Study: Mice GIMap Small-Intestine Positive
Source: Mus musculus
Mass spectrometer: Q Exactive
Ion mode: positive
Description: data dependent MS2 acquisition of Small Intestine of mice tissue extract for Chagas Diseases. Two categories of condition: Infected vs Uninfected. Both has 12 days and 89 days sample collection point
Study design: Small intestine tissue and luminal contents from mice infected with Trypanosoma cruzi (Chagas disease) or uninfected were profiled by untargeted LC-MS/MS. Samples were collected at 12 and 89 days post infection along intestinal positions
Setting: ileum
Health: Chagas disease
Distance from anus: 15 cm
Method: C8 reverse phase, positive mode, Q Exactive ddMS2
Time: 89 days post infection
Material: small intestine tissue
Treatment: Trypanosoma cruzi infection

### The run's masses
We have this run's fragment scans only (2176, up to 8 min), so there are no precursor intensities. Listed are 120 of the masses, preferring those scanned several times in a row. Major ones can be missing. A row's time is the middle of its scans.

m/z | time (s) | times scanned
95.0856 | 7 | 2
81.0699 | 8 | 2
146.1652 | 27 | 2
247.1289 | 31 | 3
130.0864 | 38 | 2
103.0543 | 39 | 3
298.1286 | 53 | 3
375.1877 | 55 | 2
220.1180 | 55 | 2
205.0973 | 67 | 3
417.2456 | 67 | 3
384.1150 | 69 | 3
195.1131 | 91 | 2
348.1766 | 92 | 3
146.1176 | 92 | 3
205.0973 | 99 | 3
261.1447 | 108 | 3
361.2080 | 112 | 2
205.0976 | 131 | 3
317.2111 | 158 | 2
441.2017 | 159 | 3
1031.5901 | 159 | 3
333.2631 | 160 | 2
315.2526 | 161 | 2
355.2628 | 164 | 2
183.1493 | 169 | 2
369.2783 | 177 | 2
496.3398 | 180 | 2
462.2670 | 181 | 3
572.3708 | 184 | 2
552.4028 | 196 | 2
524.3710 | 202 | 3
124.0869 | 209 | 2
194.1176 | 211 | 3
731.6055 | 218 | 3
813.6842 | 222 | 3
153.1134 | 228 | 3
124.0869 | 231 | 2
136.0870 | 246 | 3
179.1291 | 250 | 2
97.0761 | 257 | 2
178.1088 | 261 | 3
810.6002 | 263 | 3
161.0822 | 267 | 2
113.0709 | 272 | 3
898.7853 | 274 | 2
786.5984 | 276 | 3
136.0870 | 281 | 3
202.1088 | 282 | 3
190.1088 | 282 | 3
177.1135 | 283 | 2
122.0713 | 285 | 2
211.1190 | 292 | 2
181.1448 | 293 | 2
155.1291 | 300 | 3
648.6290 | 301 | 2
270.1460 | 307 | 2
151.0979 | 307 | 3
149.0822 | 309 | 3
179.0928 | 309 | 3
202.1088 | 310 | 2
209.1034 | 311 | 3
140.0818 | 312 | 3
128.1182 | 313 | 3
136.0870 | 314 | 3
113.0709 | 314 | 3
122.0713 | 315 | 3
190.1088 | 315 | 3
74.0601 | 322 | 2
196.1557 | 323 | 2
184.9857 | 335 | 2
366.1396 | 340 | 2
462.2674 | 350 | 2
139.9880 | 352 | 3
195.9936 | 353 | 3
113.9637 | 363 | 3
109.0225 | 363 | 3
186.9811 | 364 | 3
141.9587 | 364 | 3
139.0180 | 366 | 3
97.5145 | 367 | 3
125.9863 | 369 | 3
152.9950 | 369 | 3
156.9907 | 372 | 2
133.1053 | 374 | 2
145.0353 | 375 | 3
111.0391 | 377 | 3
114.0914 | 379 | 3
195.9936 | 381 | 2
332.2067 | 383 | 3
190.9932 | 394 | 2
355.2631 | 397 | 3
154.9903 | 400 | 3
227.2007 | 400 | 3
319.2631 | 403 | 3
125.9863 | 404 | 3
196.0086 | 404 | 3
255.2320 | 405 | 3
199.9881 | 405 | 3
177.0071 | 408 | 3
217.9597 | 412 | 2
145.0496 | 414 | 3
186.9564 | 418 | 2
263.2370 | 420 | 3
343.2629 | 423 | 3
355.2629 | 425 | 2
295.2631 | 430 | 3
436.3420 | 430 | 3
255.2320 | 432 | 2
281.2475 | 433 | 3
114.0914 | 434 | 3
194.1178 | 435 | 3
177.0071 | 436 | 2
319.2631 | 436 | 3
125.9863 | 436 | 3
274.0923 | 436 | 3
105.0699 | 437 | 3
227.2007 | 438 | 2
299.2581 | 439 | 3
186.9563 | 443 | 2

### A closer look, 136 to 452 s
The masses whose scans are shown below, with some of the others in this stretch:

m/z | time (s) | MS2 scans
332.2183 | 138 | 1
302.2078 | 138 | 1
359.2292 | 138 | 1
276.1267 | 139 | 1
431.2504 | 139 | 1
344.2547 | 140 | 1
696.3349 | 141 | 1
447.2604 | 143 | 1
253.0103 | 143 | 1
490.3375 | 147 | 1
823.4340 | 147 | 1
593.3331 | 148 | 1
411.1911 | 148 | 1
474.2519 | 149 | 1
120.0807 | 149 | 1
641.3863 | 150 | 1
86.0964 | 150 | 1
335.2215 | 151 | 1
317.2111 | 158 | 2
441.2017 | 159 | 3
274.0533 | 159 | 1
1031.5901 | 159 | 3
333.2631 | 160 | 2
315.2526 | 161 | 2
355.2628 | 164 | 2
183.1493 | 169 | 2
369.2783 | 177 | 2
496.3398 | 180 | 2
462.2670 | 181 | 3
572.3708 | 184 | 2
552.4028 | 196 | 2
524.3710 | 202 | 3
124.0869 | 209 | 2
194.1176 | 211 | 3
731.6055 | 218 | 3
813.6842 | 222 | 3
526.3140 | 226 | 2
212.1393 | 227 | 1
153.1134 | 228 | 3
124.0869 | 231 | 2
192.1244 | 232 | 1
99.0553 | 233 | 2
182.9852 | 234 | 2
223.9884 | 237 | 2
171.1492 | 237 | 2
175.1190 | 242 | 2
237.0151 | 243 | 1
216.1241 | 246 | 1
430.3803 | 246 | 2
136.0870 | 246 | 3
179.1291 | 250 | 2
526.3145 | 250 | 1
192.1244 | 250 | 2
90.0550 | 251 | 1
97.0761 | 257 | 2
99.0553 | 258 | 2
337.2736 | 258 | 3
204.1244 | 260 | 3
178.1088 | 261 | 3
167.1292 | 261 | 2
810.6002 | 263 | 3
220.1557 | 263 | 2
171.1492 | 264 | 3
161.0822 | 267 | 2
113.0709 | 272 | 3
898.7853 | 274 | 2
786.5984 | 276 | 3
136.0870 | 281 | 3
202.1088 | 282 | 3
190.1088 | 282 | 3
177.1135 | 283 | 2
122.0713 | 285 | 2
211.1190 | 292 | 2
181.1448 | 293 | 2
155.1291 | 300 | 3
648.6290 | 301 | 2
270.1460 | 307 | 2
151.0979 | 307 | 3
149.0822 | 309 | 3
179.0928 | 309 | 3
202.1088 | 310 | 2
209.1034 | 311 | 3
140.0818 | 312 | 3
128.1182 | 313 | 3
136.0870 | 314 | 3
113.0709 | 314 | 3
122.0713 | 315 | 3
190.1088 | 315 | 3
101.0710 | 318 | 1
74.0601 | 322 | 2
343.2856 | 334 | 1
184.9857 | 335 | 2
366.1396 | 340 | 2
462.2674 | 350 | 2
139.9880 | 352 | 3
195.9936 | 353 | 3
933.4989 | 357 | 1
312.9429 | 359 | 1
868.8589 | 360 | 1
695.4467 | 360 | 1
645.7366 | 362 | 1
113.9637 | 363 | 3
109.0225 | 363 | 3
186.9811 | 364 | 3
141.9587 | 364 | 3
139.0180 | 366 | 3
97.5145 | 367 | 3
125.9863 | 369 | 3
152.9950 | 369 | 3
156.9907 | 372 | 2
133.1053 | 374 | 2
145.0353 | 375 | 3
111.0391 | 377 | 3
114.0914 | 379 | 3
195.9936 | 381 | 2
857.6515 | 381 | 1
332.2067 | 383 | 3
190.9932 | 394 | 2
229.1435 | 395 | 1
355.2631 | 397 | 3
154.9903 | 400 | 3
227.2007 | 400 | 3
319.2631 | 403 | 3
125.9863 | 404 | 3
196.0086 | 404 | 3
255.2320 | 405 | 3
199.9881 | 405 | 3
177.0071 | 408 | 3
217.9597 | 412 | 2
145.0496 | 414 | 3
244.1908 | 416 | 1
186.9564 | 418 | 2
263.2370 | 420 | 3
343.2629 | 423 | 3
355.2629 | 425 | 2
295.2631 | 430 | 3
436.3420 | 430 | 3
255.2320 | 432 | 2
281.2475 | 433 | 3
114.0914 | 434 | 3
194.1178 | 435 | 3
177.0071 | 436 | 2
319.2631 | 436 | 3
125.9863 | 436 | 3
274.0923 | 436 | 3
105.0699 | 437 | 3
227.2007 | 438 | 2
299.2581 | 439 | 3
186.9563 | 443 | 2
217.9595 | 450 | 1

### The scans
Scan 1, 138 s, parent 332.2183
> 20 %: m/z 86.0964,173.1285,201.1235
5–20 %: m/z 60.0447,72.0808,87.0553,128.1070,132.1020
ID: Likely formula C15H29N3O5 ([M+H]+, ion C15H30N3O5+). Likely class: Carboxylic acids and derivatives.
Chance of each structure for C15H29N3O5 [M+H]+: 0.16 Ser-Ile-Ile, CCC(C)C(NC(=O)C(NC(=O)C(N)CO)C(C)CC)C(=O)O | 0.10 Ser-Ile-Leu, CCC(C)C(NC(=O)C(N)CO)C(=O)NC(CC(C)C)C(=O)O | 0.04 Ser-Leu-Leu, CC(C)CC(NC(=O)C(CC(C)C)NC(=O)C(N)CO)C(=O)O | 0.04 Ser-Leu-Ile, CCC(C)C(NC(=O)C(CC(C)C)NC(=O)C(N)CO)C(=O)O | 0.66 not listed
Peak formulas, by exact mass: 60.0447 C2H6NO+ | 72.0808 C4H10N+ | 86.0964 C5H12N+ | 87.0553 C3H7N2O+ | 128.1070 C7H14NO+ | 132.1020 C6H14NO2+ | 173.1285 C8H17N2O2+ | 201.1235 C9H17N2O3+

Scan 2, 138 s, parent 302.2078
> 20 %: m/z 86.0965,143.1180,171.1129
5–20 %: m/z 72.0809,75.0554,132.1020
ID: Likely formula C14H27N3O4 ([M+H]+, ion C14H28N3O4+).
Chance of each structure for C14H27N3O4 [M+H]+: 0.17 Gly-Ile-Ile, CCC(C)C(NC(=O)C(NC(=O)CN)C(C)CC)C(=O)O | 0.05 Gly-Leu-Ile, CCC(C)C(NC(=O)C(CC(C)C)NC(=O)CN)C(=O)O | 0.04 Gly-Ile-Leu, CCC(C)C(NC(=O)CN)C(=O)NC(CC(C)C)C(=O)O | 0.74 not listed
Peak formulas, by exact mass: 72.0809 C4H10N+ | 75.0554 C2H7N2O+ | 86.0965 C5H12N+ | 132.1020 C6H14NO2+ | 143.1180 C7H15N2O+ | 171.1129 C8H15N2O2+

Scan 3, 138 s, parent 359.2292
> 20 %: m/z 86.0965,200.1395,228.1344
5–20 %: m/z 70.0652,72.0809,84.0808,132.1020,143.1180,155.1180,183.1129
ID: Likely formula C16H30N4O5 ([M+H]+, ion C16H31N4O5+). Likely class: Polypeptides.
Chance of each structure for C16H30N4O5 [M+H]+: 0.10 Asn-Ile-Ile, CCC(C)C(NC(=O)C(NC(=O)C(N)CC(N)=O)C(C)CC)C(=O)O | 0.04 Asn-Ile-Leu, CCC(C)C(NC(=O)C(N)CC(N)=O)C(=O)NC(CC(C)C)C(=O)O | 0.04 Asn-Leu-Ile, CCC(C)C(NC(=O)C(CC(C)C)NC(=O)C(N)CC(N)=O)C(=O)O | 0.82 not listed
Peak formulas, by exact mass: 70.0652 C4H8N+ | 72.0809 C4H10N+ | 84.0808 C5H10N+ | 86.0965 C5H12N+ | 132.1020 C6H14NO2+ | 143.1180 C7H15N2O+ | 155.1180 C8H15N2O+ | 183.1129 C9H15N2O2+ | 200.1395 C9H18N3O2+ | 228.1344 C10H18N3O3+

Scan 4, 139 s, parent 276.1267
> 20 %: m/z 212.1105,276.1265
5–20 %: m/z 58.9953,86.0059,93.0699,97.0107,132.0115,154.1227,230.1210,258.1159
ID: [M+H]+ of C12H21NO4S; best candidate, uncertain: 2-(7-carboxyheptyl)-1,3-thiazolidine-4-carboxylic acid, O=C(O)CCCCCCCC1NC(C(=O)O)CS1.
Chance of each structure for C12H21NO4S [M+H]+: 0.68 2-(7-carboxyheptyl)-1,3-thiazolidine-4-carboxylic acid, O=C(O)CCCCCCCC1NC(C(=O)O)CS1 | 0.32 not listed
Peak formulas, by exact mass: 58.9953 C2H3S+ | 86.0059 C3H4NS+ | 93.0699 C7H9+ | 97.0107 C5H5S+ | 132.0115 C4H6NO2S+ | 154.1227 C9H16NO+ | 212.1105 C11H18NOS+ (loss of CH2O2 + H2O) | 230.1210 C11H20NO2S+ (loss of CH2O2) | 258.1159 C12H20NO3S+ (loss of H2O) | 276.1265 precursor

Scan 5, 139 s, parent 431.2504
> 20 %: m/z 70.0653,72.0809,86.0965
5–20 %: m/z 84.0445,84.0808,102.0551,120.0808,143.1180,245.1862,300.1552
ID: [M+H]+ of C19H34N4O7; a weak lead is CCC(C)C(N)C(=O)NC(C)C(=O)NC(C(=O)NC(CCC(=O)O)C(=O)O)C(C)C or something close to it.
Peak formulas, by exact mass: 70.0653 C4H8N+ | 72.0809 C4H10N+ | 84.0445 C4H6NO+ | 84.0808 C5H10N+ | 86.0965 C5H12N+ | 102.0551 C4H8NO2+ | 120.0808 C8H10N+ | 143.1180 C7H15N2O+ | 245.1862 C12H25N2O3+ | 300.1552 C13H22N3O5+

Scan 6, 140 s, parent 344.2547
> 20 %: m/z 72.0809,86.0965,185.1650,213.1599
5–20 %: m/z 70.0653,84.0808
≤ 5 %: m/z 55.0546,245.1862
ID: Likely formula C17H33N3O4 ([M+H]+, ion C17H34N3O4+). Likely class: Polypeptides.
Chance of each structure for C17H33N3O4 [M+H]+: 0.06 Val-Ile-Ile, CCC(C)C(NC(=O)C(NC(=O)C(N)C(C)C)C(C)CC)C(=O)O | 0.04 Val-Ile-Leu, CCC(C)C(NC(=O)C(N)C(C)C)C(=O)NC(CC(C)C)C(=O)O | 0.03 Val-Leu-Ile, CCC(C)C(NC(=O)C(CC(C)C)NC(=O)C(N)C(C)C)C(=O)O | 0.87 not listed
Peak formulas, by exact mass: 55.0546 C4H7+ | 70.0653 C4H8N+ | 72.0809 C4H10N+ | 84.0808 C5H10N+ | 86.0965 C5H12N+ | 185.1650 C10H21N2O+ | 213.1599 C11H21N2O2+ | 245.1862 C12H25N2O3+ (loss of C5H9NO)

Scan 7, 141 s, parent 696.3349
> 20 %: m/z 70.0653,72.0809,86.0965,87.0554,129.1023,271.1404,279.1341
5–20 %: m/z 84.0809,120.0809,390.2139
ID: Likely formula C34H45N7O9 ([M+H]+, ion C34H46N7O9+).
Peak formulas, by exact mass: 70.0653 C4H8N+ | 72.0809 C4H10N+ | 84.0809 C5H10N+ | 86.0965 C5H12N+ | 87.0554 C3H7N2O+ | 120.0809 C8H10N+ | 129.1023 C6H13N2O+ | 271.1404 C11H19N4O4+ | 279.1341 C14H19N2O4+

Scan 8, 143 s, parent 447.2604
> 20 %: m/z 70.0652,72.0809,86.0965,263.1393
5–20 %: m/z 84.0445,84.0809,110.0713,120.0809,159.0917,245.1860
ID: Likely formula C23H34N4O5 ([M+H]+, ion C23H35N4O5+).
Peak formulas, by exact mass: 70.0652 C4H8N+ | 72.0809 C4H10N+ | 84.0445 C4H6NO+ | 84.0809 C5H10N+ | 86.0965 C5H12N+ | 110.0713 C5H8N3+ | 120.0809 C8H10N+ | 159.0917 C10H11N2+ | 245.1860 C12H25N2O3+ | 263.1393 C14H19N2O3+

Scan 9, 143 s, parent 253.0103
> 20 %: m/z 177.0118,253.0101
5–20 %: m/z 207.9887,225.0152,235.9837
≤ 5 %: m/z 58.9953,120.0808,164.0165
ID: [M+H]+ of C10H8N2O2S2; best candidate, uncertain: Oc1ccc2nc(C3=NC(O)CS3)sc2c1. Likely class: Benzothiazoles.
Chance of each structure for C10H8N2O2S2 [M+H]+: 0.63 Oc1ccc2nc(C3=NC(O)CS3)sc2c1 | 0.03 Oc1cccc2sc(C3=NC(O)CS3)nc12 (in silico) | 0.34 not listed
Peak formulas, by exact mass: 58.9953 C2H3S+ | 164.0165 C8H6NOS+ (loss of C2H3NOS) | 177.0118 C8H5N2OS+ (loss of C2H4OS) | 207.9887 C9H6NOS2+ (loss of CH3NO) | 225.0152 C9H9N2OS2+ (loss of CO) | 235.9837 C10H6NO2S2+ (loss of NH3) | 253.0101 precursor

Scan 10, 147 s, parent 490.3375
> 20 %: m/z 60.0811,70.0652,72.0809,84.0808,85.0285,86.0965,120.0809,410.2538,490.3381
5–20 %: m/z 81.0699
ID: Tentatively the lipid CAR 18:1;O4 (C25H47NO8, [M+H]+). This scan alone may not settle the call.
Peak formulas, by exact mass: 60.0811 C3H10N+ | 70.0652 C4H8N+ | 72.0809 C4H10N+ | 81.0699 C6H9+ | 84.0808 C5H10N+ | 85.0285 C4H5O2+ | 86.0965 C5H12N+ | 120.0809 C8H10N+ | 410.2538 C22H36NO6+ | 490.3381 precursor

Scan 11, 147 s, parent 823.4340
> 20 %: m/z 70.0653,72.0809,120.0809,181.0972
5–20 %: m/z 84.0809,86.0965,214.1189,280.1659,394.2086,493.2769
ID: Likely formula C41H58N8O10 ([M+H]+, ion C41H59N8O10+).
Peak formulas, by exact mass: 70.0653 C4H8N+ | 72.0809 C4H10N+ | 84.0809 C5H10N+ | 86.0965 C5H12N+ | 120.0809 C8H10N+ | 181.0972 C9H13N2O2+ | 214.1189 C9H16N3O3+ | 280.1659 C14H22N3O3+

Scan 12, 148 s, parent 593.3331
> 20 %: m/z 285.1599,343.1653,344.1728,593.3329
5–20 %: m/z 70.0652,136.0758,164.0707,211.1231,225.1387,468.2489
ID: Likely formula C33H44N4O6 ([M+H]+, ion C33H45N4O6+). Likely class: Tetrapyrroles and derivatives.
Chance of each structure for C33H44N4O6 [M+H]+: 0.17 CCC1=C(C)C(CC2=NC(=Cc3[nH]c(CC4NC(=O)C(C)C4CC)c(C)c3CCC(=O)O)C(CCC(=O)O)=C2C)NC1=O (in silico) | 0.83 not listed
Peak formulas, by exact mass: 70.0652 C4H8N+ | 136.0758 C8H10NO+ | 164.0707 C9H10NO2+ | 211.1231 C14H15N2+ | 225.1387 C15H17N2+ | 285.1599 C17H21N2O2+ | 343.1653 C19H23N2O4+ | 344.1728 C19H24N2O4+• | 468.2489 C26H34N3O5+ | 593.3329 precursor

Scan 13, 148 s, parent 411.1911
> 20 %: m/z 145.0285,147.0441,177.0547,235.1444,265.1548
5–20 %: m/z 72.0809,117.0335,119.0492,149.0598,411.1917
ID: [M+H]+ of C23H26N2O5, probably COc1cc(C=CC(=O)NCCCCNC(=O)C=Cc2ccc(O)cc2)ccc1O. Likely class: Cinnamic acids and derivatives.
Chance of each structure for C23H26N2O5 [M+H]+: 0.73 COc1cc(C=CC(=O)NCCCCNC(=O)C=Cc2ccc(O)cc2)ccc1O | 0.04 Coumaroyl feruloylputrescine, COc1cc(C=CC(=O)N(CCCCN)C(=O)C=Cc2ccc(O)cc2)ccc1O | 0.23 not listed
Peak formulas, by exact mass: 72.0809 C4H10N+ | 117.0335 C8H5O+ | 119.0492 C8H7O+ (piece *C=Cc1ccc(O)cc1) | 145.0285 C9H5O2+ | 147.0441 C9H7O2+ coumaroyl acylium | 149.0598 C9H9O2+ | 177.0547 C10H9O3+ feruloyl acylium | 235.1444 C13H19N2O2+ (piece *NCCCCNC(=O)C=Cc1ccc(O)cc1) | 265.1548 C14H21N2O3+ | 411.1917 precursor

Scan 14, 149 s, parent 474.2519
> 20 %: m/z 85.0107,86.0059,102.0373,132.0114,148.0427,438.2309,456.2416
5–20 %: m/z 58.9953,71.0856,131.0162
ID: Likely formula C23H39NO7S ([M+H]+, ion C23H40NO7S+). Likely class: Carboxylic acids and derivatives.
Peak formulas, by exact mass: 58.9953 C2H3S+ | 71.0856 C5H11+ | 85.0107 C4H5S+ | 86.0059 C3H4NS+ | 102.0373 C4H8NS+ | 131.0162 C5H7O2S+ | 132.0114 C4H6NO2S+ | 148.0427 C5H10NO2S+ | 438.2309 C23H36NO5S+ (loss of 2 H2O) | 456.2416 C23H38NO6S+ (loss of H2O)

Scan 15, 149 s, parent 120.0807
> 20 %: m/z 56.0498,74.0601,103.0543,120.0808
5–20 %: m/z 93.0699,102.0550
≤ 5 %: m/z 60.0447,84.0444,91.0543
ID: Ion formula C8H10N+; adduct and structure open. May be an in-source fragment.
Peak formulas, by exact mass: 56.0498 C3H6N+ (loss of C5H4) | 91.0543 C7H7+ (loss of CH3N) | 93.0699 C7H9+ (loss of HCN) | 103.0543 C8H7+ (loss of NH3) | 120.0808 precursor

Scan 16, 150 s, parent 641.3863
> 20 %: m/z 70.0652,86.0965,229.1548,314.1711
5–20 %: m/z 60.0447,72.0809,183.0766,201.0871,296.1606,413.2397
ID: Likely formula C30H52N6O9 ([M+H]+, ion C30H53N6O9+).
Peak formulas, by exact mass: 60.0447 C2H6NO+ | 70.0652 C4H8N+ | 72.0809 C4H10N+ | 86.0965 C5H12N+ | 183.0766 C8H11N2O3+ | 201.0871 C8H13N2O4+ | 229.1548 C11H21N2O3+ | 296.1606 C14H22N3O4+ | 314.1711 C14H24N3O5+ | 413.2397 C19H33N4O6+

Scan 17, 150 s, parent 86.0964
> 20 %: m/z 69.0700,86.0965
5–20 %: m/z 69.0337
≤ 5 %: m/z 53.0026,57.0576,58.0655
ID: Likely formula C5H11N ([M+H]+, ion C5H12N+).
Chance of each structure for C5H11N [M+H]+: 0.05 pentan-2-imine, CCCC(C)=N | 0.05 Piperidine, C1CCNCC1 | 0.90 not listed
Peak formulas, by exact mass: 58.0655 C3H8N+ (loss of C2H4) | 69.0700 C5H9+ (loss of NH3) | 86.0965 precursor

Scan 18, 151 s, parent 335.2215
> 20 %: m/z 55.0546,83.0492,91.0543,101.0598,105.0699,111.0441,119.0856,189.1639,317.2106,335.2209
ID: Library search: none. Formula: undetermined. Losses from the precursor: H2O to 317.2106, C6H10O4 to 189.1639. By mass alone: 119.0856 C9H11+, 111.0441 C6H7O2+, 105.0699 C8H9+, 101.0598 C5H9O2+, 91.0543 C7H7+, 83.0492 C5H7O+, 55.0546 C4H7+.

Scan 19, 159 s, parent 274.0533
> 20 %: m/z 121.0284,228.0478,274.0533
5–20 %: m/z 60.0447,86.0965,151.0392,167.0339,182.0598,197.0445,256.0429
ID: Ion formula C14H12NO3S+; adduct and structure open. This scan alone may not settle the call.
Peak formulas, by exact mass: 60.0447 C2H6NO+ | 121.0284 C7H5O2+ | 151.0392 C8H7O3+ | 182.0598 C12H8NO+ (loss of C2H4O2S) | 228.0478 C13H10NOS+ (loss of CH2O2) | 256.0429 C14H10NO2S+ (loss of H2O) | 274.0533 precursor

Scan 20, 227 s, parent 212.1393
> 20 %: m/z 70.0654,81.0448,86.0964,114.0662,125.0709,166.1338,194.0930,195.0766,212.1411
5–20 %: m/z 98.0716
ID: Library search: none. Formula: undetermined. Losses from the precursor: CH2O2 to 166.1338. By mass alone: 166.1338 C9H16N3+, 125.0709 C6H9N2O+, 114.0662 C4H8N3O+, 98.0716 C4H8N3+, 86.0964 C5H12N+, 81.0448 C4H5N2+, 70.0654 C4H8N+.

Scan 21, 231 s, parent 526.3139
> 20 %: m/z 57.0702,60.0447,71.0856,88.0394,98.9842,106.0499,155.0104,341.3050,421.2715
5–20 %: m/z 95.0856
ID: Tentatively the lipid LPS 18:0 (C24H48NO9P, [M+H]+).
Peak formulas, by exact mass: 57.0702 C4H9+ | 60.0447 C2H6NO+ | 71.0856 C5H11+ | 88.0394 C3H6NO2+ | 95.0856 C7H11+ | 98.9842 H4O4P+ | 106.0499 C3H8NO3+ | 155.0104 C3H8O5P+ | 341.3050 C21H41O3+ | 421.2715 C21H42O6P+

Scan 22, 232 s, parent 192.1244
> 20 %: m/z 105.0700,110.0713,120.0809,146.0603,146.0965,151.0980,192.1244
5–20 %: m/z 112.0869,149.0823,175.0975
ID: Ion formula probably C9H14N5+.
Peak formulas, by exact mass: 110.0713 C5H8N3+ (loss of C4H6N2) | 112.0869 C5H10N3+ (loss of C4H4N2) | 149.0823 C7H9N4+ (loss of C2H5N) | 151.0980 C7H11N4+ (loss of C2H3N) | 175.0975 C9H11N4+ (loss of NH3) | 192.1244 precursor

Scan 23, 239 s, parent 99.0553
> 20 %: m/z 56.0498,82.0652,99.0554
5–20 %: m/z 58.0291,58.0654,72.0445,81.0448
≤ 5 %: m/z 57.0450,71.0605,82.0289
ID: Ion formula C4H7N2O+; adduct and structure open.
Peak formulas, by exact mass: 56.0498 C3H6N+ (loss of HNCO) | 57.0450 C2H5N2+ (loss of C2H2O) | 58.0291 C2H4NO+ (loss of C2H3N) | 71.0605 C3H7N2+ (loss of CO) | 72.0445 C3H6NO+ (loss of HCN) | 81.0448 C4H5N2+ (loss of H2O) | 82.0289 C4H4NO+ (loss of NH3) | 99.0554 precursor

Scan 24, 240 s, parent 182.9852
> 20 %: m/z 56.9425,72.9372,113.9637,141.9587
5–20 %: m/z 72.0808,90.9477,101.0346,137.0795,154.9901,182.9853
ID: Reads as iron adduct ion (FeC5H7N2O2+).

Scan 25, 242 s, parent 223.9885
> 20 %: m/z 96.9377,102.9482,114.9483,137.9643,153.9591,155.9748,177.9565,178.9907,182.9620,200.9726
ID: Reads as inorganic or metal-containing ion.

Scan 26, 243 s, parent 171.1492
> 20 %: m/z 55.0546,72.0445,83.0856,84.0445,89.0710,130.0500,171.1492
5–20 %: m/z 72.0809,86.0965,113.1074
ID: Ion formula probably C9H19N2O+.
Peak formulas, by exact mass: 55.0546 C4H7+ | 72.0445 C3H6NO+ (loss of C6H13N) | 72.0809 C4H10N+ (loss of C5H9NO) | 83.0856 C6H11+ (loss of C3H8N2O) | 84.0445 C4H6NO+ (loss of C5H13N) | 86.0965 C5H12N+ (loss of C4H7NO) | 89.0710 C3H9N2O+ (loss of C6H10) | 113.1074 C6H13N2+ (loss of C3H6O) | 171.1492 precursor

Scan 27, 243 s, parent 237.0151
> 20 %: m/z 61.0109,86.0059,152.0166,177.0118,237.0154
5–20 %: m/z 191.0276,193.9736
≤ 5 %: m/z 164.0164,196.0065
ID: [M+H]+ of C10H8N2OS2; best candidate, uncertain: 2-(4,5-dihydro-1,3-thiazol-2-yl)-1,3-benzothiazol-6-ol, Oc1ccc2nc(C3=NCCS3)sc2c1. Likely class: Benzothiazoles.
Chance of each structure for C10H8N2OS2 [M+H]+: 0.54 2-(4,5-dihydro-1,3-thiazol-2-yl)-1,3-benzothiazol-6-ol, Oc1ccc2nc(C3=NCCS3)sc2c1 | 0.46 not listed
Peak formulas, by exact mass: 61.0109 C2H5S+ | 86.0059 C3H4NS+ | 152.0166 C7H6NOS+ (loss of C3H3NS) | 164.0164 C8H6NOS+ (loss of C2H3NS) | 177.0118 C8H5N2OS+ (loss of C2H4S) | 191.0276 C9H7N2OS+ (loss of CH2S) | 237.0154 precursor

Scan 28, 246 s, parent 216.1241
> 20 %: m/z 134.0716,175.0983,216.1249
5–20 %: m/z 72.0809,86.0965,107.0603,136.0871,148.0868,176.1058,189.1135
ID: Ion formula probably C11H14N5+.
Peak formulas, by exact mass: 72.0809 C4H10N+ | 107.0603 C6H7N2+ | 134.0716 C7H8N3+ (loss of C4H6N2) | 136.0871 C7H10N3+ (loss of C4H4N2) | 148.0868 C8H10N3+ (loss of C3H4N2) | 175.0983 C9H11N4+ (loss of C2H3N) | 176.1058 C9H12N4+• | 189.1135 C10H13N4+ (loss of HCN) | 216.1249 precursor

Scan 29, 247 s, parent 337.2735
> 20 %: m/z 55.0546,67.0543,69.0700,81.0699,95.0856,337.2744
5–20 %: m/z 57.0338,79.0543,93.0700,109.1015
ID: Likely the lipid MG 18:2 (C21H38O4, [M+H-H2O]+).
Peak formulas, by exact mass: 55.0546 C4H7+ | 57.0338 C3H5O+ | 67.0543 C5H7+ | 69.0700 C5H9+ | 79.0543 C6H7+ | 81.0699 C6H9+ | 93.0700 C7H9+ | 95.0856 C7H11+ | 109.1015 C8H13+ | 337.2744 precursor

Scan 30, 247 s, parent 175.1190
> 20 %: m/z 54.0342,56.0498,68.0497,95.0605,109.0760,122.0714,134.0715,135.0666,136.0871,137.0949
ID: Ion formula C6H15N4O2+; adduct and structure open. This scan alone may not settle the call.

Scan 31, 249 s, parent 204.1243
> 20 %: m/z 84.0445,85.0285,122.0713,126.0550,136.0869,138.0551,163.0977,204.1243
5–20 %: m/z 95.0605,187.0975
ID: Ion formula probably C10H14N5+. This scan alone may not settle the call.
Peak formulas, by exact mass: 95.0605 C5H7N2+ | 122.0713 C6H8N3+ (loss of C4H6N2) | 136.0869 C7H10N3+ (loss of C3H4N2) | 163.0977 C8H11N4+ (loss of C2H3N) | 187.0975 C10H11N4+ (loss of NH3) | 204.1243 precursor

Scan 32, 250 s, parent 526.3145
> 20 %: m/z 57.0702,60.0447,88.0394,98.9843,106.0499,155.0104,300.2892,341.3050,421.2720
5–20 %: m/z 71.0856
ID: Tentatively the lipid LPS 18:0 (C24H48NO9P, [M+H]+).
Peak formulas, by exact mass: 57.0702 C4H9+ | 60.0447 C2H6NO+ | 71.0856 C5H11+ | 88.0394 C3H6NO2+ | 98.9843 H4O4P+ | 106.0499 C3H8NO3+ | 155.0104 C3H8O5P+ | 300.2892 C18H38NO2+ | 341.3050 C21H41O3+ | 421.2720 C21H42O6P+

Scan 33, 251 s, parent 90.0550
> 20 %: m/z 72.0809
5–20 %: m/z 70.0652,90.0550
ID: Ion formula C3H8NO2+; adduct and structure open. Some main peaks are unassigned, so the spectrum may be mixed.

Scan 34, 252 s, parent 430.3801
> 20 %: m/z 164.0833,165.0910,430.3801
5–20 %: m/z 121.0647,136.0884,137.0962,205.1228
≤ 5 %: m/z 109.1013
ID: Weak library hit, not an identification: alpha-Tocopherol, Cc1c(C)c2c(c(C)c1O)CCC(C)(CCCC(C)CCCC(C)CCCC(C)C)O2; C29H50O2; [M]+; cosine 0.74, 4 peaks. Formula: undetermined. By mass alone: 137.0962 C9H13O+, 121.0647 C8H9O+.

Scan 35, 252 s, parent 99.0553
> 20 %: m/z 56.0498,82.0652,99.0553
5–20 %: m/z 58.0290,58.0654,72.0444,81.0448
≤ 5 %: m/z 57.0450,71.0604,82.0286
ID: Ion formula C4H7N2O+; adduct and structure open.
Peak formulas, by exact mass: 56.0498 C3H6N+ (loss of HNCO) | 57.0450 C2H5N2+ (loss of C2H2O) | 58.0290 C2H4NO+ (loss of C2H3N) | 71.0604 C3H7N2+ (loss of CO) | 72.0444 C3H6NO+ (loss of HCN) | 81.0448 C4H5N2+ (loss of H2O) | 82.0286 C4H4NO+ (loss of NH3) | 99.0553 precursor

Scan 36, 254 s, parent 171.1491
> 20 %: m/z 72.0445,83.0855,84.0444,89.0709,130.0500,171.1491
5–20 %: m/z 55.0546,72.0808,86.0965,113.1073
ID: Ion formula probably C9H19N2O+.
Peak formulas, by exact mass: 55.0546 C4H7+ | 72.0445 C3H6NO+ (loss of C6H13N) | 72.0808 C4H10N+ (loss of C5H9NO) | 83.0855 C6H11+ (loss of C3H8N2O) | 84.0444 C4H6NO+ (loss of C5H13N) | 86.0965 C5H12N+ (loss of C4H7NO) | 89.0709 C3H9N2O+ (loss of C6H10) | 113.1073 C6H13N2+ (loss of C3H6O) | 171.1491 precursor

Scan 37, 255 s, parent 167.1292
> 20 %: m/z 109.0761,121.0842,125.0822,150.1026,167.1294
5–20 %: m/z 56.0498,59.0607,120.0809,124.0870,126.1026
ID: Ion formula C8H15N4+; adduct and structure open.
Peak formulas, by exact mass: 56.0498 C3H6N+ | 59.0607 C2H7N2+ | 109.0761 C6H9N2+ (loss of C2H6N2) | 124.0870 C6H10N3+ (loss of C2H5N) | 125.0822 C5H9N4+ (loss of C3H6) | 126.1026 C6H12N3+ (loss of C2H3N) | 150.1026 C8H12N3+ (loss of NH3) | 167.1294 precursor

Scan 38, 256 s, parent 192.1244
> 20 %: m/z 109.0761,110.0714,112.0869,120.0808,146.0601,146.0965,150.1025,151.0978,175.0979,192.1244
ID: Ion formula probably C9H14N5+.
Peak formulas, by exact mass: 109.0761 C6H9N2+ (loss of C3H5N3) | 110.0714 C5H8N3+ (loss of C4H6N2) | 112.0869 C5H10N3+ (loss of C4H4N2) | 150.1025 C8H12N3+ (loss of CH2N2) | 151.0978 C7H11N4+ (loss of C2H3N) | 175.0979 C9H11N4+ (loss of NH3) | 192.1244 precursor

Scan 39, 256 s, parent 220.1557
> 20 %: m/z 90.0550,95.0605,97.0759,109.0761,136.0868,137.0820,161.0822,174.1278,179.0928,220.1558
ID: Ion formula C11H18N5+; adduct and structure open. Another ion of the same compound would help confirm this.
Peak formulas, by exact mass: 95.0605 C5H7N2+ | 97.0759 C5H9N2+ | 109.0761 C6H9N2+ | 136.0868 C7H10N3+ (loss of C4H8N2) | 137.0820 C6H9N4+ (loss of C5H9N) | 161.0822 C8H9N4+ (loss of C3H9N) | 220.1558 precursor

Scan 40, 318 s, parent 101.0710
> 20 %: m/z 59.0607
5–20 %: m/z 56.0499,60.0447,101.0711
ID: Likely formula C4H8N2O ([M+H]+, ion C4H9N2O+).
Peak formulas, by exact mass: 56.0499 C3H6N+ (loss of CH3NO) | 59.0607 C2H7N2+ (loss of C2H2O) | 60.0447 C2H6NO+ (loss of C2H3N) | 101.0711 precursor

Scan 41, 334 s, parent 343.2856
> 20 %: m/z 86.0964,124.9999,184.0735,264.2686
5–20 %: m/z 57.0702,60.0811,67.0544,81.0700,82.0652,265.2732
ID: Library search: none. Formula: undetermined. By mass alone: 86.0964 C5H12N+, 82.0652 C5H8N+, 81.0700 C6H9+, 67.0544 C5H7+, 60.0811 C3H10N+, 57.0702 C4H9+.

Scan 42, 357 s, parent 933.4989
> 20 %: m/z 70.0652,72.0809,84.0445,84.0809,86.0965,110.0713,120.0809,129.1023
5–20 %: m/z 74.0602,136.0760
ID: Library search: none. Formula: undetermined. By mass alone: 136.0760 C8H10NO+, 129.1023 C6H13N2O+, 120.0809 C8H10N+, 110.0713 C5H8N3+, 86.0965 C5H12N+, 84.0809 C5H10N+, 84.0445 C4H6NO+, 74.0602 C3H8NO+, 72.0809 C4H10N+, 70.0652 C4H8N+.

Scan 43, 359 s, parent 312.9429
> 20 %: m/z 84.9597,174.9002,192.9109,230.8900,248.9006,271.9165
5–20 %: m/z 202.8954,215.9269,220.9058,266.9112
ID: Reads as inorganic or metal-containing ion.

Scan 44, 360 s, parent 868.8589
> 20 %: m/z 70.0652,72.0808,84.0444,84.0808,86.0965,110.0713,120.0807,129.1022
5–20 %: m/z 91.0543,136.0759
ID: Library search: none. Formula: undetermined. By mass alone: 136.0759 C8H10NO+, 129.1022 C6H13N2O+, 120.0807 C8H10N+, 110.0713 C5H8N3+, 91.0543 C7H7+, 86.0965 C5H12N+, 84.0808 C5H10N+, 84.0444 C4H6NO+, 72.0808 C4H10N+, 70.0652 C4H8N+.

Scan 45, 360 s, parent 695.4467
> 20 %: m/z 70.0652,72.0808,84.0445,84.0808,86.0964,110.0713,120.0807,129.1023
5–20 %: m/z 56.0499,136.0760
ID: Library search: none. Candidate ion formulas, none certain: C37H63N2O10+ 0.20. By mass alone: 136.0760 C8H10NO+, 129.1023 C6H13N2O+, 120.0807 C8H10N+, 110.0713 C5H8N3+, 86.0964 C5H12N+, 84.0808 C5H10N+, 84.0445 C4H6NO+, 72.0808 C4H10N+, 70.0652 C4H8N+, 56.0499 C3H6N+.

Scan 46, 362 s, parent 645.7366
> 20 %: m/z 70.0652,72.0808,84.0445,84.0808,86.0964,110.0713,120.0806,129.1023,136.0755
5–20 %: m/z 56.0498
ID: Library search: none. Formula: undetermined. By mass alone: 136.0755 C8H10NO+, 129.1023 C6H13N2O+, 120.0806 C8H10N+, 110.0713 C5H8N3+, 86.0964 C5H12N+, 84.0808 C5H10N+, 84.0445 C4H6NO+, 72.0808 C4H10N+, 70.0652 C4H8N+, 56.0498 C3H6N+.

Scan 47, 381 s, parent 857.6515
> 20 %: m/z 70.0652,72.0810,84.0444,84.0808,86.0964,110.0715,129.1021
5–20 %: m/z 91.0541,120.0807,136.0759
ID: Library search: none. Formula: undetermined. By mass alone: 136.0759 C8H10NO+, 129.1021 C6H13N2O+, 120.0807 C8H10N+, 110.0715 C5H8N3+, 91.0541 C7H7+, 86.0964 C5H12N+, 84.0808 C5H10N+, 84.0444 C4H6NO+, 72.0810 C4H10N+, 70.0652 C4H8N+.

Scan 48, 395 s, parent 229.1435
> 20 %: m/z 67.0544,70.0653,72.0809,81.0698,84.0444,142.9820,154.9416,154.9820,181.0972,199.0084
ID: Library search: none. Formula: undetermined. By mass alone: 81.0698 C6H9+, 72.0809 C4H10N+, 70.0653 C4H8N+, 67.0544 C5H7+.

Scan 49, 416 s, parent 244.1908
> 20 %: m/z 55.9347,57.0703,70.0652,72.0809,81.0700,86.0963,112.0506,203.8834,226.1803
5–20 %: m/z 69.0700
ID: Likely formula C13H25NO3 ([M+H]+, ion C13H26NO3+).
Peak formulas, by exact mass: 57.0703 C4H9+ | 69.0700 C5H9+ | 70.0652 C4H8N+ | 72.0809 C4H10N+ | 81.0700 C6H9+ | 86.0963 C5H12N+ | 226.1803 C13H24NO2+ (loss of H2O)

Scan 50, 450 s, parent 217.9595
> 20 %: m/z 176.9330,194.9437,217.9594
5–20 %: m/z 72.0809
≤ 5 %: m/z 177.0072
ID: Reads as salt cluster ion (C4H7NO3NaK2+).

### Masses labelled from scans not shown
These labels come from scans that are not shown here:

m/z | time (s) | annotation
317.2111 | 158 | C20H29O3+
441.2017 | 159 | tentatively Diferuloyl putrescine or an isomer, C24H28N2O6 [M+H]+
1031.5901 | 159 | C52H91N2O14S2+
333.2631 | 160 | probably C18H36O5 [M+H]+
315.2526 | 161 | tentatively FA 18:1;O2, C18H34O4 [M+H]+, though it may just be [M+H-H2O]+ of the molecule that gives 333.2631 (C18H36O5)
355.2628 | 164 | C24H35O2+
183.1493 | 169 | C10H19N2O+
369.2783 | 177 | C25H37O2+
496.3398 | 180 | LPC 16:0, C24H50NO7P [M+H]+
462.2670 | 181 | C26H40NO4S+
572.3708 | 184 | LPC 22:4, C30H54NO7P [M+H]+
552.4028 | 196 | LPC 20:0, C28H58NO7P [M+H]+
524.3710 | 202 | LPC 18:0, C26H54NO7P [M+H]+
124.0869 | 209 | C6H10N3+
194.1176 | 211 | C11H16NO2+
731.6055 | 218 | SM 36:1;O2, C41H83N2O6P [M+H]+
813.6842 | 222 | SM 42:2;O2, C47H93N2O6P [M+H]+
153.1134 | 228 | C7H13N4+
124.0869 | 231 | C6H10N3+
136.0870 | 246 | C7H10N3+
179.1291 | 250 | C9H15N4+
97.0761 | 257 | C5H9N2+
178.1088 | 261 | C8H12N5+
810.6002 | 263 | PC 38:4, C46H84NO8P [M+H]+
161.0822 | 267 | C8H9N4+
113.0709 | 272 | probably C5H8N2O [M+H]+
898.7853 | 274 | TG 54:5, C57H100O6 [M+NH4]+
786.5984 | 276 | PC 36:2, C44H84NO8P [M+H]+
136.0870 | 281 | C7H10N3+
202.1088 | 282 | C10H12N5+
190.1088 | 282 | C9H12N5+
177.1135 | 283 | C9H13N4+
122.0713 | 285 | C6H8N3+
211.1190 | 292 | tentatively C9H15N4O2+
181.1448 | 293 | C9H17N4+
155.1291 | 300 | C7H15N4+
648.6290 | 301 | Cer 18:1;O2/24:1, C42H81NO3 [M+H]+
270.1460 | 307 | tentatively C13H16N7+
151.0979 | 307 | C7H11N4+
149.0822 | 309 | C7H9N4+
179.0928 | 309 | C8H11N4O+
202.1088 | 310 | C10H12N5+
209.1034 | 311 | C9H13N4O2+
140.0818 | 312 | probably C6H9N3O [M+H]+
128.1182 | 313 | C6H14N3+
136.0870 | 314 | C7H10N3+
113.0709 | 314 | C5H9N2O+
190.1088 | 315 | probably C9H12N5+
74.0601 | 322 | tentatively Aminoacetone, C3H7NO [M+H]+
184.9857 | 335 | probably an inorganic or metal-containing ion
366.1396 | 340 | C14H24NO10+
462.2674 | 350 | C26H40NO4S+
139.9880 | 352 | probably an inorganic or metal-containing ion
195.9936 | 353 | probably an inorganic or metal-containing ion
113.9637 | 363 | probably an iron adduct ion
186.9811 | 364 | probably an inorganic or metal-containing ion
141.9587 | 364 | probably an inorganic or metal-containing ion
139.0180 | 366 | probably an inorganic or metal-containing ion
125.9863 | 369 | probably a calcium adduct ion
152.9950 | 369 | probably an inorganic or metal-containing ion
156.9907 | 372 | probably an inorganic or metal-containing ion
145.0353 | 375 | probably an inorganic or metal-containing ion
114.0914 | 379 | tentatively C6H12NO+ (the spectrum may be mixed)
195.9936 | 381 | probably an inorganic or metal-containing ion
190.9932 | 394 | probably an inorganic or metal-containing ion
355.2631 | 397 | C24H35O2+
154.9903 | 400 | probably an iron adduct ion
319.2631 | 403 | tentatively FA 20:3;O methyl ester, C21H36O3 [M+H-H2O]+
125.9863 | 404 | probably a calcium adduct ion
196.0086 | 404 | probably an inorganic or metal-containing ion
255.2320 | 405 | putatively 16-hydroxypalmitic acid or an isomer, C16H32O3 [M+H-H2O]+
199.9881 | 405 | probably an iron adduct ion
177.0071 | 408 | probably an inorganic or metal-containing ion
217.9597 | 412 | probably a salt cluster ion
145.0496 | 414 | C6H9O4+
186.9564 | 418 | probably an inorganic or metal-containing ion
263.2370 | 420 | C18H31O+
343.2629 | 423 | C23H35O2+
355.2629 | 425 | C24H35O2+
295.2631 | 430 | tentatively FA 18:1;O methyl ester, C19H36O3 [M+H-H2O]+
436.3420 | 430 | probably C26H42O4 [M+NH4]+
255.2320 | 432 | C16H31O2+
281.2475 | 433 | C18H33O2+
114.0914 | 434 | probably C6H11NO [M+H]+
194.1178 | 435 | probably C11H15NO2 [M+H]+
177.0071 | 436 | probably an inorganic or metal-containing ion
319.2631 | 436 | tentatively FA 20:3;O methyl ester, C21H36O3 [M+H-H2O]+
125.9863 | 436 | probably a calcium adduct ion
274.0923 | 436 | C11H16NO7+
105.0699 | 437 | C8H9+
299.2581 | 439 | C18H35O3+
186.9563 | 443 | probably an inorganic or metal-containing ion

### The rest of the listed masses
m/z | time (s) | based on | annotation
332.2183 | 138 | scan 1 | probably C15H29N3O5 [M+H]+
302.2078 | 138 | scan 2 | probably C14H27N3O4 [M+H]+
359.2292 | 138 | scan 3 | probably C16H30N4O5 [M+H]+
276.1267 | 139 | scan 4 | tentatively 2-(7-carboxyheptyl)-1,3-thiazolidine-4-carboxylic acid, C12H21NO4S [M+H]+
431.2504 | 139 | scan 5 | tentatively CCC(C)C(N)C(=O)NC(C)C(=O)NC(C(=O)NC(CCC(=O)O)C(=O)O)C(C)C or an isomer, C19H34N4O7 [M+H]+
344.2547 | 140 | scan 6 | probably C17H33N3O4 [M+H]+
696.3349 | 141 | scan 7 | probably C34H45N7O9 [M+H]+
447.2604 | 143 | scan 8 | probably C23H34N4O5 [M+H]+
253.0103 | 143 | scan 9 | tentatively Oc1ccc2nc(C3=NC(O)CS3)sc2c1, C10H8N2O2S2 [M+H]+
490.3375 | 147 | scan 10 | tentatively CAR 18:1;O4, C25H47NO8 [M+H]+
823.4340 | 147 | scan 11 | probably C41H58N8O10 [M+H]+
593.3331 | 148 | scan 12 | probably C33H44N4O6 [M+H]+
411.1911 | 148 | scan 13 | likely COc1cc(C=CC(=O)NCCCCNC(=O)C=Cc2ccc(O)cc2)ccc1O, C23H26N2O5 [M+H]+
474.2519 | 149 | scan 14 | probably C23H39NO7S [M+H]+
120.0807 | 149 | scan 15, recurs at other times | C8H10N+ (perhaps background, or a peak's tail)
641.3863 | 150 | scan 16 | probably C30H52N6O9 [M+H]+
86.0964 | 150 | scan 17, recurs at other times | probably C5H11N [M+H]+ (perhaps background, or a peak's tail)
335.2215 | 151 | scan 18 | unknown
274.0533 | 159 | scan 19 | probably C14H12NO3S+
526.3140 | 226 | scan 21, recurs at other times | tentatively LPS 18:0, C24H48NO9P [M+H]+ (perhaps background, or a peak's tail)
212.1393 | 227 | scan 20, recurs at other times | unknown (perhaps background, or a peak's tail)
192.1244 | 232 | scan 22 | tentatively C9H14N5+
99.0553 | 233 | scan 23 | C4H7N2O+
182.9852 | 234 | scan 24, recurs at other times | probably an iron adduct ion (perhaps background, or a peak's tail)
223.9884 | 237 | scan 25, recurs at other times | probably an inorganic or metal-containing ion (perhaps background, or a peak's tail)
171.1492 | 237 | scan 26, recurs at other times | tentatively C9H19N2O+ (perhaps background, or a peak's tail)
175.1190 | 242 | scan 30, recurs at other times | probably C6H15N4O2+ (perhaps background, or a peak's tail)
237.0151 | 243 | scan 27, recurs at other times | tentatively 2-(4,5-dihydro-1,3-thiazol-2-yl)-1,3-benzothiazol-6-ol, C10H8N2OS2 [M+H]+ (perhaps background, or a peak's tail)
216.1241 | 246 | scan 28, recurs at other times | tentatively C11H14N5+ (perhaps background, or a peak's tail)
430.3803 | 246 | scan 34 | unknown
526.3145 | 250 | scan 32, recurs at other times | tentatively LPS 18:0, C24H48NO9P [M+H]+ (perhaps background, or a peak's tail)
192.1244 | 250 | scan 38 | tentatively C9H14N5+
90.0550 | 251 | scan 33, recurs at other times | probably C3H8NO2+ (the spectrum may be mixed) (perhaps background, or a peak's tail)
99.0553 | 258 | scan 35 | C4H7N2O+
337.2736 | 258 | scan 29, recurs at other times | likely MG 18:2, C21H38O4 [M+H-H2O]+ (perhaps background, or a peak's tail)
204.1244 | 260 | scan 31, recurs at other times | tentatively C10H14N5+ (perhaps background, or a peak's tail)
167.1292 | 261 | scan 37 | C8H15N4+
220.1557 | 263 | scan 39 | probably C11H18N5+
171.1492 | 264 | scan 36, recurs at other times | tentatively C9H19N2O+ (perhaps background, or a peak's tail)
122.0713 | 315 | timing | probably [M+H-H2O]+ of the molecule that gives 140.0818 (C6H9N3O)
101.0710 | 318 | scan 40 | probably C4H8N2O [M+H]+
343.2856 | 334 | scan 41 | unknown
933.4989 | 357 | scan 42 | unknown
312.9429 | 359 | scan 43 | probably an inorganic or metal-containing ion
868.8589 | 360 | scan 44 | unknown
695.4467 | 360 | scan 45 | unknown
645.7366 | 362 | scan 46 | unknown
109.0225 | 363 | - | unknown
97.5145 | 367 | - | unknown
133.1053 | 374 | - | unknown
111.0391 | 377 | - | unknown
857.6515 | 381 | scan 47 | unknown
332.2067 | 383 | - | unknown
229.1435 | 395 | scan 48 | unknown
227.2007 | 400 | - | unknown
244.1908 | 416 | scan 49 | probably C13H25NO3 [M+H]+
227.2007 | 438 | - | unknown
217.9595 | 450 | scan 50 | probably a salt cluster ion

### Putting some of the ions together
- At 312 s, 2 masses probably come from one molecule, C6H9N3O: 140.0818 [M+H]+ and 122.0713 [M+H-H2O]+.